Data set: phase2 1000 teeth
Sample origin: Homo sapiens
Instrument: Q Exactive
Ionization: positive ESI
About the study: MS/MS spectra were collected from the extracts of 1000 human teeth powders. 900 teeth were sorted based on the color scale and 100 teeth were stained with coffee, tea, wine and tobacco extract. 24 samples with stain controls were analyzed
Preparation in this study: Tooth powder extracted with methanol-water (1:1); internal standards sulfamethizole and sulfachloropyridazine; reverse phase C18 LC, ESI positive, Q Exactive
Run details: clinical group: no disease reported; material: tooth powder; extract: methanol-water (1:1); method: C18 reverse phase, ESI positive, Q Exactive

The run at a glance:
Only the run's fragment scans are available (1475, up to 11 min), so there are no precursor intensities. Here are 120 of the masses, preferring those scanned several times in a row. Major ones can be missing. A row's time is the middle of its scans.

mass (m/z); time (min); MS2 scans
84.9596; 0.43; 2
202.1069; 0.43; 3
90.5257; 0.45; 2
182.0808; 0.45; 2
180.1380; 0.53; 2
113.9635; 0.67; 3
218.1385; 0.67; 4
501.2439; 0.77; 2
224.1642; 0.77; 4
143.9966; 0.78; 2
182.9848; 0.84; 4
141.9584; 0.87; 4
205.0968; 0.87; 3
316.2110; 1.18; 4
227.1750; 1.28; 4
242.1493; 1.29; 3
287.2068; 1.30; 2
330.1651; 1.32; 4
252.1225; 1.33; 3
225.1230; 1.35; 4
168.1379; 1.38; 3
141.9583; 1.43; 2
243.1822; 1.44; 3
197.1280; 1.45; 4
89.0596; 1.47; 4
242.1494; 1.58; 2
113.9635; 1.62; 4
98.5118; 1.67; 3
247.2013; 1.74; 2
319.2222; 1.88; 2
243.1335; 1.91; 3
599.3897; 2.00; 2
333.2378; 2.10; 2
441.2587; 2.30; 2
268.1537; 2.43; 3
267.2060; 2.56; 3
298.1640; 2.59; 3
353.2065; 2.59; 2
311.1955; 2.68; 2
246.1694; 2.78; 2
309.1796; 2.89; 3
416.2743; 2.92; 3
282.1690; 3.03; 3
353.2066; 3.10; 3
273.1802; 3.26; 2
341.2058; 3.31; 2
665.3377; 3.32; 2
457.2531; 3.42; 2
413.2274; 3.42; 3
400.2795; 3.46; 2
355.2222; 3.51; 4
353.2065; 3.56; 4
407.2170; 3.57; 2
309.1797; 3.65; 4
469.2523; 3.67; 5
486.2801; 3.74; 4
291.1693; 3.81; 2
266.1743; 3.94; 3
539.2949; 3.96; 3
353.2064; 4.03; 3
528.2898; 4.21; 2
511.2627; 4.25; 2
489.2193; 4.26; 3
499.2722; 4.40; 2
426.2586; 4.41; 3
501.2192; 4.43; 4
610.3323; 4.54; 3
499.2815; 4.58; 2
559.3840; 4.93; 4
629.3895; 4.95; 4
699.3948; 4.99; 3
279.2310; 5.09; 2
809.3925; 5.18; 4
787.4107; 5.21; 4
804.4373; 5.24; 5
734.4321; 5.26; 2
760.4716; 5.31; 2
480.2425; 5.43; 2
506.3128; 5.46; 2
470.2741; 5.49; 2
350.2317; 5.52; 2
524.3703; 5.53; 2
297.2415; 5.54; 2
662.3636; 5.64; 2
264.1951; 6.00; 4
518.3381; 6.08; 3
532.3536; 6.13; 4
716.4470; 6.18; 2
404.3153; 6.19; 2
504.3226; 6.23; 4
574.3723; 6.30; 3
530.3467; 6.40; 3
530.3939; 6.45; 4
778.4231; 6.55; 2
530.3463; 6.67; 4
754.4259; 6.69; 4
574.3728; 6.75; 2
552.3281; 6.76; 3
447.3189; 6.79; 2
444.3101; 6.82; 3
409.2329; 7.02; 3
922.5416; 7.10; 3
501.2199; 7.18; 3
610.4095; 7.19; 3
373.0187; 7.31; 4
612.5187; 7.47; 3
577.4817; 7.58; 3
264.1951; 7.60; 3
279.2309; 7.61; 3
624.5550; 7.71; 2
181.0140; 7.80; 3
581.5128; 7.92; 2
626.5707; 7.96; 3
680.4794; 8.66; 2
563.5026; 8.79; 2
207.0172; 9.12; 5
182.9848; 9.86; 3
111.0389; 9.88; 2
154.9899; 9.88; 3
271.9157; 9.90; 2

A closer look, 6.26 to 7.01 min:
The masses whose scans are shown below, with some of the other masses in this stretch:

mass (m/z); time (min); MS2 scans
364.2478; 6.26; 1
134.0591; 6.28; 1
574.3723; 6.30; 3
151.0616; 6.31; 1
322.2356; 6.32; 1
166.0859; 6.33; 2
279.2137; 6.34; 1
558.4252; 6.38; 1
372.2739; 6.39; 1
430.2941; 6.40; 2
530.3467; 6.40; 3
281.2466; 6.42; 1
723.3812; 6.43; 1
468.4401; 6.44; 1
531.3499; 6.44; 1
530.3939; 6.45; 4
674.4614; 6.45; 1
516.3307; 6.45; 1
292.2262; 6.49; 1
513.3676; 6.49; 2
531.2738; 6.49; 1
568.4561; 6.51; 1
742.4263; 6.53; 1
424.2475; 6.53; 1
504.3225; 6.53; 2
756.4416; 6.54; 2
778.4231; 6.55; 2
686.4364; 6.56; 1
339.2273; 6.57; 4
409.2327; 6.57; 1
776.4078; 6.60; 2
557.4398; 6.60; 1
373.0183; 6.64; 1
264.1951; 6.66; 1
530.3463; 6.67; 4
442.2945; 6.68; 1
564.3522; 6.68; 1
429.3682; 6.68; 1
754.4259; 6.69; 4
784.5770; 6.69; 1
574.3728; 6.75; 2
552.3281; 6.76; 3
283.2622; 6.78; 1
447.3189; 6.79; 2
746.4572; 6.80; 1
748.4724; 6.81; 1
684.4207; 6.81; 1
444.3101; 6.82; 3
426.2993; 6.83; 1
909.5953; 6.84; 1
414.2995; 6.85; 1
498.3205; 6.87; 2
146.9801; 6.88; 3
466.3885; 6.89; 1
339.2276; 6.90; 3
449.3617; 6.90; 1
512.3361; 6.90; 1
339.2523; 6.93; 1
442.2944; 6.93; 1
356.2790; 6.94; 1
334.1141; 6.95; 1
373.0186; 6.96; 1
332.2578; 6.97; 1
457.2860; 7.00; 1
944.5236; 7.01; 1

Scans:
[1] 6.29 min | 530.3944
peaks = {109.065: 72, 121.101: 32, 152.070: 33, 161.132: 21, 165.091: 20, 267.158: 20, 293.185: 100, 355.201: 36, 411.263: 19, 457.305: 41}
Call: Best ion formula, uncertain: C31H52N3O4+. Estimated probability 0.81.
Fragment ions:
- 457.305 = C27H41N2O4+
- 293.185 = C16H25N2O3+
- 267.158 = C15H23O4+
- 165.091 = C10H13O2+
- 161.132 = C12H17+
- 152.070 = C8H10NO2+
- 121.101 = C9H13+
- 109.065 = C7H9O+

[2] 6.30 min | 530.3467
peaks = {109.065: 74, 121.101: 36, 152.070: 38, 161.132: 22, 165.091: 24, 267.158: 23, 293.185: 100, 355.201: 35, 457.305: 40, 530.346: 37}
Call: Likely formula C31H47NO6 ([M+H]+, ion C31H48NO6+). A better scan would help confirm this. Estimated probability 0.70.
Fragment ions:
- 530.346 = precursor
- 267.158 = C15H23O4+
- 165.091 = C10H13O2+
- 161.132 = C12H17+
- 152.070 = C8H10NO2+
- 121.101 = C9H13+
- 109.065 = C7H9O+

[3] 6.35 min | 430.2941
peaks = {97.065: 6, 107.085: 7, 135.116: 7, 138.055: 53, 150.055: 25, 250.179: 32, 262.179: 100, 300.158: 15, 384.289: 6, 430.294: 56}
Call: Composition C26H40NO4+; not identified further. Estimated probability 1.00.
Fragment ions:
- 430.294 = precursor
- 384.289 = C25H38NO2+
- 300.158 = C18H22NO3+
- 262.179 = C16H24NO2+
- 250.179 = C15H24NO2+
- 150.055 = C8H8NO2+
- 138.055 = C7H8NO2+
- 135.116 = C10H15+
- 107.085 = C8H11+
- 97.065 = C6H9O+

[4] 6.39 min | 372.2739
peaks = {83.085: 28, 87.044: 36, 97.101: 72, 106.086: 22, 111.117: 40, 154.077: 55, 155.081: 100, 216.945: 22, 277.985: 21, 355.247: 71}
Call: Composition C20H38NO5+; not identified further. Estimated probability 0.95.
Fragment ions:
- 355.247 = C20H35O5+
- 154.077 = C12H10+•
- 111.117 = C8H15+
- 97.101 = C7H13+
- 87.044 = C4H7O2+
- 83.085 = C6H11+

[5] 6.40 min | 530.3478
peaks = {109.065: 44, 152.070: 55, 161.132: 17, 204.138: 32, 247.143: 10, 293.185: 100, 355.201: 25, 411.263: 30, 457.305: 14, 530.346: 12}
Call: Best ion formula, uncertain: C31H48NO6+. A better scan would help confirm this.

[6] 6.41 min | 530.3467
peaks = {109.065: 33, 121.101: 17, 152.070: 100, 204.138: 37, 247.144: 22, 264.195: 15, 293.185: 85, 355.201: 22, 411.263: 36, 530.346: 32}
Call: Likely formula C31H47NO6 ([M+H]+, ion C31H48NO6+). A better scan would help confirm this. Estimated probability 0.78.
Fragment ions:
- 530.346 = precursor
- 264.195 = C16H26NO2+
- 204.138 = C13H18NO+
- 152.070 = C8H10NO2+
- 121.101 = C9H13+
- 109.065 = C7H9O+

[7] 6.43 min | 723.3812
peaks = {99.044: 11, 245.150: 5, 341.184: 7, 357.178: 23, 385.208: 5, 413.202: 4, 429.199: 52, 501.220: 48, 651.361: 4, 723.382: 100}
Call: By mass alone: 99.044 C5H7O2+.

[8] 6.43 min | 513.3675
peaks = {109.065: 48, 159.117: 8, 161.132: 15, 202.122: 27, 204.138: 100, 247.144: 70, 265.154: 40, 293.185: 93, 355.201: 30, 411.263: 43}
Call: Likely formula C31H48N2O4 ([M+H]+, ion C31H49N2O4+). Estimated probability 0.87. Class: Benzene and substituted derivatives.
Fragment ions:
- 411.263 = C25H35N2O3+
- 355.201 = C21H27N2O3+
- 293.185 = C16H25N2O3+
- 265.154 = C14H21N2O3+
- 247.144 = C14H19N2O2+
- 204.138 = C13H18NO+
- 202.122 = C13H16NO+
- 161.132 = C12H17+
- 159.117 = C12H15+
- 109.065 = C7H9O+

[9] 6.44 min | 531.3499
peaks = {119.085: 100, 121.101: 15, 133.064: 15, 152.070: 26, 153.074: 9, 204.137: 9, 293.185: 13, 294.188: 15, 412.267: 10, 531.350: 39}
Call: Best ion formula, uncertain: C31H48NO6+. What was isolated is the M+1 isotope of that ion. Estimated probability 0.57.

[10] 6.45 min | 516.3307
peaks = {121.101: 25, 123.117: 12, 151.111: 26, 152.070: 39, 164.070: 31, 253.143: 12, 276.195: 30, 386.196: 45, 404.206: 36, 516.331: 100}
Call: Best ion formula, uncertain: C30H46NO6+. Estimated probability 0.84.
Fragment ions:
- 516.331 = precursor
- 404.206 = C22H30NO6+
- 386.196 = C22H28NO5+
- 276.195 = C17H26NO2+
- 253.143 = C14H21O4+
- 164.070 = C9H10NO2+
- 152.070 = C8H10NO2+
- 151.111 = C10H15O+
- 123.117 = C9H15+
- 121.101 = C9H13+

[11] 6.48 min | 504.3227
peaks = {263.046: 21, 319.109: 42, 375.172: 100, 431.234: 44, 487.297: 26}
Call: Tentatively CC(C)(C)c1cc2c(c(C(C)(C)C)c1)OP(=O)(O)Oc1c(cc(C(C)(C)C)cc1C(C)(C)C)C2 (C29H43O4P, [M+NH4]+). Estimated probability 0.63.
Chance of each structure for C29H43O4P [M+NH4]+:
- CC(C)(C)c1cc2c(c(C(C)(C)C)c1)OP(=O)(O)Oc1c(cc(C(C)(C)C)cc1C(C)(C)C)C2, p=63%
- other, p=37%
Fragment ions:
- 487.297 = C29H44O4P+
- 431.234 = C25H36O4P+
- 375.172 = C21H28O4P+
- 319.109 = C17H20O4P+
- 263.046 = C13H12O4P+

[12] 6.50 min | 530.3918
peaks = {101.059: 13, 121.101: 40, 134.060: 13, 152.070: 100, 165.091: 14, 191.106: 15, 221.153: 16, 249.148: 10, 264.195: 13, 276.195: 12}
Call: Elutes with scan 8, and together they fit one molecule, C31H48N2O4, as [M+H]+ there and [M+NH4]+ here. The ion is then C31H52N3O4+.
Fragment ions:
- 276.195 = C17H26NO2+
- 264.195 = C16H26NO2+
- 249.148 = C15H21O3+
- 221.153 = C14H21O2+
- 191.106 = C12H15O2+
- 165.091 = C10H13O2+
- 152.070 = C8H10NO2+
- 134.060 = C8H8NO+
- 121.101 = C9H13+
- 101.059 = C5H9O2+

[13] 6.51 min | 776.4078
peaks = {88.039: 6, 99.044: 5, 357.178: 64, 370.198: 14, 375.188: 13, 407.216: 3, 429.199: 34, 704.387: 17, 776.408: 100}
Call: By mass alone: 99.044 C5H7O2+, 88.039 C3H6NO2+.

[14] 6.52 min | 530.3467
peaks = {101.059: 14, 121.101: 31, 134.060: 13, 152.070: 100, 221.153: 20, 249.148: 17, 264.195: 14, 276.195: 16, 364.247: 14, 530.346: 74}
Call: Likely formula C31H47NO6 ([M+H]+, ion C31H48NO6+). Estimated probability 0.81.
Fragment ions:
- 530.346 = precursor
- 364.247 = C21H34NO4+
- 276.195 = C17H26NO2+
- 264.195 = C16H26NO2+
- 249.148 = C15H21O3+
- 221.153 = C14H21O2+
- 152.070 = C8H10NO2+
- 134.060 = C8H8NO+
- 121.101 = C9H13+
- 101.059 = C5H9O2+

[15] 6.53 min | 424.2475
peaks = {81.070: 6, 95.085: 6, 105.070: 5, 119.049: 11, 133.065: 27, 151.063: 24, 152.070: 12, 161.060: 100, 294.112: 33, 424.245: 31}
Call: Likely formula C26H33NO4 ([M+H]+, ion C26H34NO4+). Estimated probability 0.81.
Fragment ions:
- 424.245 = precursor
- 294.112 = C18H16NO3+
- 161.060 = C10H9O2+
- 152.070 = C8H10NO2+
- 151.063 = C8H9NO2+•
- 133.065 = C9H9O+
- 119.049 = C8H7O+
- 105.070 = C8H9+
- 95.085 = C7H11+
- 81.070 = C6H9+

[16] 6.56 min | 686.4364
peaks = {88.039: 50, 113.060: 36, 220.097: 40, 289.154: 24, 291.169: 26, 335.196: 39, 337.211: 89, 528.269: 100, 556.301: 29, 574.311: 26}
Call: By mass alone: 113.060 C6H9O2+, 88.039 C3H6NO2+.

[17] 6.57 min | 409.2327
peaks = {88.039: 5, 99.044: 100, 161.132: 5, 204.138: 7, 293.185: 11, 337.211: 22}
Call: Likely formula C21H32N2O6 ([M+H]+, ion C21H33N2O6+). Estimated probability 0.99.
Fragment ions:
- 337.211 = C18H29N2O4+
- 293.185 = C16H25N2O3+
- 204.138 = C13H18NO+
- 161.132 = C12H17+
- 99.044 = C5H7O2+
- 88.039 = C3H6NO2+

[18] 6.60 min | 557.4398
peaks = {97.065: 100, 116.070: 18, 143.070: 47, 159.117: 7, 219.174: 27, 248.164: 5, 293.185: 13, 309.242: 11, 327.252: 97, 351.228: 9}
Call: By mass alone: 159.117 C12H15+, 143.070 C7H11O3+, 116.070 C5H10NO2+, 97.065 C6H9O+.

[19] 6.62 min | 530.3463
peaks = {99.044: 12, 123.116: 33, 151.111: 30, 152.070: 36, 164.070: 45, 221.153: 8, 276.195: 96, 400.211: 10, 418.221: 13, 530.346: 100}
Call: Composition C31H48NO6+; not identified further. Estimated probability 0.94.
Fragment ions:
- 530.346 = precursor
- 418.221 = C23H32NO6+
- 400.211 = C23H30NO5+
- 276.195 = C17H26NO2+
- 221.153 = C14H21O2+
- 164.070 = C9H10NO2+
- 152.070 = C8H10NO2+
- 151.111 = C10H15O+
- 123.116 = C9H15+
- 99.044 = C5H7O2+

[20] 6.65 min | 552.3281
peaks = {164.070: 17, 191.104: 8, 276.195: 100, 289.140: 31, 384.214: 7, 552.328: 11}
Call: Best ion formula, uncertain: C31H47NNaO6+. This ion alone may not settle the call. Estimated probability 0.81.
Fragment ions:
- 552.328 = precursor
- 384.214 = C21H31NNaO4+
- 289.140 = C15H22NaO4+
- 276.195 = C17H26NO2+
- 191.104 = C10H16NaO2+
- 164.070 = C9H10NO2+

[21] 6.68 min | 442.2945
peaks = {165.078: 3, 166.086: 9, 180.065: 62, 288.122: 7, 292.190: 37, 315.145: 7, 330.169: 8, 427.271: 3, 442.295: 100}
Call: Likely formula C27H39NO4 ([M+H]+, ion C27H40NO4+). Estimated probability 0.74.
Chance of each structure for C27H39NO4 [M+H]+:
- CCC(C)(C)c1ccc(OCCCN2C(=O)CC(C)=C(C(C)=O)C2=O)c(C(C)(C)CC)c1, p=35%
- other, p=65%
Fragment ions:
- 442.295 = precursor
- 330.169 = C19H24NO4+
- 315.145 = C18H21NO4+•
- 292.190 = C17H26NO3+
- 288.122 = C16H18NO4+
- 180.065 = C9H10NO3+
- 166.086 = C9H12NO2+

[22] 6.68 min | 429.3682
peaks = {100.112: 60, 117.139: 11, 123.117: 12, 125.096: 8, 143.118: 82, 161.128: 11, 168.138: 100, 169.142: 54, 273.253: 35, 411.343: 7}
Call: By mass alone: 168.138 C10H18NO+, 161.128 C7H17N2O2+, 143.118 C7H15N2O+, 125.096 C8H13O+, 123.117 C9H15+, 117.139 C6H17N2+, 100.112 C6H14N+. Formula candidates: C24H49N2O4+, score 0.43.

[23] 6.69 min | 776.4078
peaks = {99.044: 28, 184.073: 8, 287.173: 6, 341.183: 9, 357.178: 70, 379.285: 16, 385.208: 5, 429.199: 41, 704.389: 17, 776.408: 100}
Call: By mass alone: 99.044 C5H7O2+.

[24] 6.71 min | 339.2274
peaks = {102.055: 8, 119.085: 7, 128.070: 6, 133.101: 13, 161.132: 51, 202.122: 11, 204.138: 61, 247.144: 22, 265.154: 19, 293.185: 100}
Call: Likely formula C18H30N2O4 ([M+H]+, ion C18H31N2O4+). Estimated probability 0.72.
Fragment ions:
- 293.185 = C16H25N2O3+
- 265.154 = C14H21N2O3+
- 204.138 = C13H18NO+
- 161.132 = C12H17+
- 133.101 = C10H13+
- 128.070 = C6H10NO2+
- 119.085 = C9H11+
- 102.055 = C4H8NO2+

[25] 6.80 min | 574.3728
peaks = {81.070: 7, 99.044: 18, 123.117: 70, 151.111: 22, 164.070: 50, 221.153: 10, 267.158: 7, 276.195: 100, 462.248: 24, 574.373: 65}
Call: Likely formula C33H51NO7 ([M+H]+, ion C33H52NO7+). Estimated probability 0.72.
Fragment ions:
- 574.373 = precursor
- 462.248 = C25H36NO7+
- 276.195 = C17H26NO2+
- 267.158 = C15H23O4+
- 221.153 = C14H21O2+
- 164.070 = C9H10NO2+
- 151.111 = C10H15O+
- 123.117 = C9H15+
- 99.044 = C5H7O2+
- 81.070 = C6H9+

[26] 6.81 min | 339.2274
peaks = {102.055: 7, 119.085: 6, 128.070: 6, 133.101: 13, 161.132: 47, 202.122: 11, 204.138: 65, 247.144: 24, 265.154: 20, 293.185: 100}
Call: Likely formula C18H30N2O4 ([M+H]+, ion C18H31N2O4+). Estimated probability 0.72.
Fragment ions:
- 293.185 = C16H25N2O3+
- 265.154 = C14H21N2O3+
- 204.138 = C13H18NO+
- 161.132 = C12H17+
- 133.101 = C10H13+
- 128.070 = C6H10NO2+
- 119.085 = C9H11+
- 102.055 = C4H8NO2+

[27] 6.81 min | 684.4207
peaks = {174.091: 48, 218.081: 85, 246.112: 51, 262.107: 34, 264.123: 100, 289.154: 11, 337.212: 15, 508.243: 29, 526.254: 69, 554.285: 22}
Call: Unknown.

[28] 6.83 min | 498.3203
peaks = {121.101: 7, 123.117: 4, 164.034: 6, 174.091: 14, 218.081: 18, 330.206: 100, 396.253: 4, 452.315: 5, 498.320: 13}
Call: Composition C30H44NO5+; not identified further. Estimated probability 0.99.
Fragment ions:
- 498.320 = precursor
- 452.315 = C29H42NO3+
- 396.253 = C25H34NO3+
- 330.206 = C20H28NO3+
- 218.081 = C12H12NO3+
- 174.091 = C11H12NO+
- 164.034 = C8H6NO3+
- 123.117 = C9H15+
- 121.101 = C9H13+

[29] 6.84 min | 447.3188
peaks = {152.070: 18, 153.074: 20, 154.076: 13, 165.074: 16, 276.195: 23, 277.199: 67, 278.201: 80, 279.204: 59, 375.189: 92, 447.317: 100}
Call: By mass alone: 152.070 C8H10NO2+.

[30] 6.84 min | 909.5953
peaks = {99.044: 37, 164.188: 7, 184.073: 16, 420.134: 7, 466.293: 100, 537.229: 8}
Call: Likely formula C22H46O7S ([2M+H]+, ion C44H93O14S2+). This ion alone may not settle the call. Estimated probability 0.71.
Fragment ions:
- 99.044 = C5H7O2+

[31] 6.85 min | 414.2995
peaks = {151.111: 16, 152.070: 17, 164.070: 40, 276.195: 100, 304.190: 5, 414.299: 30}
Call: Composition C26H40NO3+; not identified further. Estimated probability 0.99.
Fragment ions:
- 414.299 = precursor
- 304.190 = C18H26NO3+
- 276.195 = C17H26NO2+
- 164.070 = C9H10NO2+
- 152.070 = C8H10NO2+
- 151.111 = C10H15O+

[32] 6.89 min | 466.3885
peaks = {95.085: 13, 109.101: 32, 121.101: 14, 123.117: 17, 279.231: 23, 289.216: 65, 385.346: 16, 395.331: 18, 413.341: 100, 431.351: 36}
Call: Likely formula C28H48O4 ([M+NH4]+, ion C28H52NO4+). Estimated probability 0.98.
Fragment ions:
- 431.351 = C28H47O3+
- 413.341 = C28H45O2+
- 395.331 = C28H43O+
- 385.346 = C27H45O+
- 279.231 = C18H31O2+
- 123.117 = C9H15+
- 121.101 = C9H13+
- 109.101 = C8H13+
- 95.085 = C7H11+

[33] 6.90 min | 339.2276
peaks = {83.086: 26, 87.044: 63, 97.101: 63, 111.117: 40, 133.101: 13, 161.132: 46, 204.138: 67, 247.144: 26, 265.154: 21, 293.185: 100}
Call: Best ion formula, uncertain: C18H31N2O4+. Estimated probability 0.78.
Fragment ions:
- 293.185 = C16H25N2O3+
- 265.154 = C14H21N2O3+
- 204.138 = C13H18NO+
- 161.132 = C12H17+
- 133.101 = C10H13+
- 111.117 = C8H15+
- 97.101 = C7H13+
- 87.044 = C4H7O2+
- 83.086 = C6H11+

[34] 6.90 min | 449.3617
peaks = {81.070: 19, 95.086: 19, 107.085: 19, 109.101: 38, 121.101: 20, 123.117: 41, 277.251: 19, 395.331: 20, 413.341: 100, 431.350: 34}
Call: Comes out with scan 32, and together they fit one molecule, C28H48O4, as [M+NH4]+ there and [M+H]+ here. That would make the ion C28H49O4+.
Fragment ions:
- 431.350 = C28H47O3+
- 413.341 = C28H45O2+
- 395.331 = C28H43O+
- 277.251 = C19H33O+
- 123.117 = C9H15+
- 121.101 = C9H13+
- 109.101 = C8H13+
- 107.085 = C8H11+
- 95.086 = C7H11+
- 81.070 = C6H9+

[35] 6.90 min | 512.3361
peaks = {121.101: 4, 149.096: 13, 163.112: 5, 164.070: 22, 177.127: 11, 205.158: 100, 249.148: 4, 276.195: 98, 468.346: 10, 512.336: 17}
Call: Composition C31H46NO5+; not identified further. This ion alone may not settle the call. Estimated probability 0.91.
Fragment ions:
- 512.336 = precursor
- 468.346 = C30H46NO3+
- 276.195 = C17H26NO2+
- 249.148 = C15H21O3+
- 205.158 = C14H21O+
- 177.127 = C12H17O+
- 164.070 = C9H10NO2+
- 163.112 = C11H15O+
- 149.096 = C10H13O+
- 121.101 = C9H13+

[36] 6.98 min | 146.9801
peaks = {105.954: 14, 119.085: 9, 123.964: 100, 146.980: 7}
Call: Reads as inorganic or metal-containing ion. Estimated probability 0.65.

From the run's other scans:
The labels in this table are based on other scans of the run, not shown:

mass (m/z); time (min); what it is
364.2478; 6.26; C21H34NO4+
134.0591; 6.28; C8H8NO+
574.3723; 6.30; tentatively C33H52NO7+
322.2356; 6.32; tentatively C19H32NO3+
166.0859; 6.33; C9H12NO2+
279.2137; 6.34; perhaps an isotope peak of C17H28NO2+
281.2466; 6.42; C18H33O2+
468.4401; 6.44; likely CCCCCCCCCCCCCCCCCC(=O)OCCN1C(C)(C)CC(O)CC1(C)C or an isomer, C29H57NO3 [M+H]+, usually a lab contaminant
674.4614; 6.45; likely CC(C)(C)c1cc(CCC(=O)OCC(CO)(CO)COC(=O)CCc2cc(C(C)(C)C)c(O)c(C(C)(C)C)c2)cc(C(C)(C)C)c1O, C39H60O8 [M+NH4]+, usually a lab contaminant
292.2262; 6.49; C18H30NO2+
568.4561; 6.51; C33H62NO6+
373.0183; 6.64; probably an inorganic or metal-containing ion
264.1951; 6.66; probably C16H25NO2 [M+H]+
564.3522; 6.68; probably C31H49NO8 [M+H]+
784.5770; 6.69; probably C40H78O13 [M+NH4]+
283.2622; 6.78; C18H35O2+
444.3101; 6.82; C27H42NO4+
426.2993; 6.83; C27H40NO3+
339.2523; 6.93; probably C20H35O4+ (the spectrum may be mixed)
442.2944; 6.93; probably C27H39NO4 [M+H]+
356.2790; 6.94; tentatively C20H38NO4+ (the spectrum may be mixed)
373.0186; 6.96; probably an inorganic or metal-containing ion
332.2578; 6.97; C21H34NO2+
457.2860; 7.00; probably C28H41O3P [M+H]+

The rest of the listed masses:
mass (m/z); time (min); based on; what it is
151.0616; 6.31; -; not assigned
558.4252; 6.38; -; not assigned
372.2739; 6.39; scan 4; C20H38NO5+
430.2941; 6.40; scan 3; C26H40NO4+
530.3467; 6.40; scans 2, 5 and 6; probably C31H47NO6 [M+H]+
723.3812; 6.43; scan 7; not assigned
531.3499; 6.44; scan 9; perhaps an isotope peak of C31H48NO6+
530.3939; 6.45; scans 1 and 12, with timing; probably [M+NH4]+ of the molecule that gives 513.3676 (C31H48N2O4)
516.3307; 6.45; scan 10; tentatively C30H46NO6+
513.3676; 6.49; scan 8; probably C31H48N2O4 [M+H]+
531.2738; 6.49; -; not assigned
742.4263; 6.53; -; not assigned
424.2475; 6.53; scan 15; probably C26H33NO4 [M+H]+
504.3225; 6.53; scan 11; tentatively CC(C)(C)c1cc2c(c(C(C)(C)C)c1)OP(=O)(O)Oc1c(cc(C(C)(C)C)cc1C(C)(C)C)C2, C29H43O4P [M+NH4]+, usually a lab contaminant
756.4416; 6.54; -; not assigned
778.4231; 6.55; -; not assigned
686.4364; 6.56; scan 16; not assigned
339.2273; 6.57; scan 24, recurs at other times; probably C18H30N2O4 [M+H]+ (perhaps background, or a peak's tail)
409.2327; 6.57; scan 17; probably C21H32N2O6 [M+H]+
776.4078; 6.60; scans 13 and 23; not assigned
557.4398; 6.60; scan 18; not assigned
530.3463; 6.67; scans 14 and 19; probably C31H47NO6 [M+H]+
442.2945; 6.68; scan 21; probably C27H39NO4 [M+H]+
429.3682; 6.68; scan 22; not assigned
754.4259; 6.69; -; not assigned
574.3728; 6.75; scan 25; probably C33H51NO7 [M+H]+
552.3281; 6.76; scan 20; tentatively C31H47NNaO6+
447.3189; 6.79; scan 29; not assigned
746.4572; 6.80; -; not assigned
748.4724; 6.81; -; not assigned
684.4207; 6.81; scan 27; not assigned
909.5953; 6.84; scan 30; probably C22H46O7S [2M+H]+
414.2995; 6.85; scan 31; C26H40NO3+
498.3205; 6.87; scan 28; C30H44NO5+
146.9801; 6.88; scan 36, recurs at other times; probably an inorganic or metal-containing ion (perhaps background, or a peak's tail)
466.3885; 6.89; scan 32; probably C28H48O4 [M+NH4]+
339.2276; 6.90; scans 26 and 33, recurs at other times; probably C18H30N2O4 [M+H]+ (perhaps background, or a peak's tail)
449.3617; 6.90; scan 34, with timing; probably [M+H]+ of the molecule that gives 466.3885 (C28H48O4)
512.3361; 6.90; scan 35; probably C31H46NO5+
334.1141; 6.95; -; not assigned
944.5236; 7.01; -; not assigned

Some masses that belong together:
- At 6.49 min, 2 masses probably come from one molecule, C31H48N2O4: 513.3676 [M+H]+ and 530.3939 [M+NH4]+.
- At 6.89 min, 2 masses probably come from one molecule, C28H48O4: 466.3885 [M+NH4]+ and 449.3617 [M+H]+.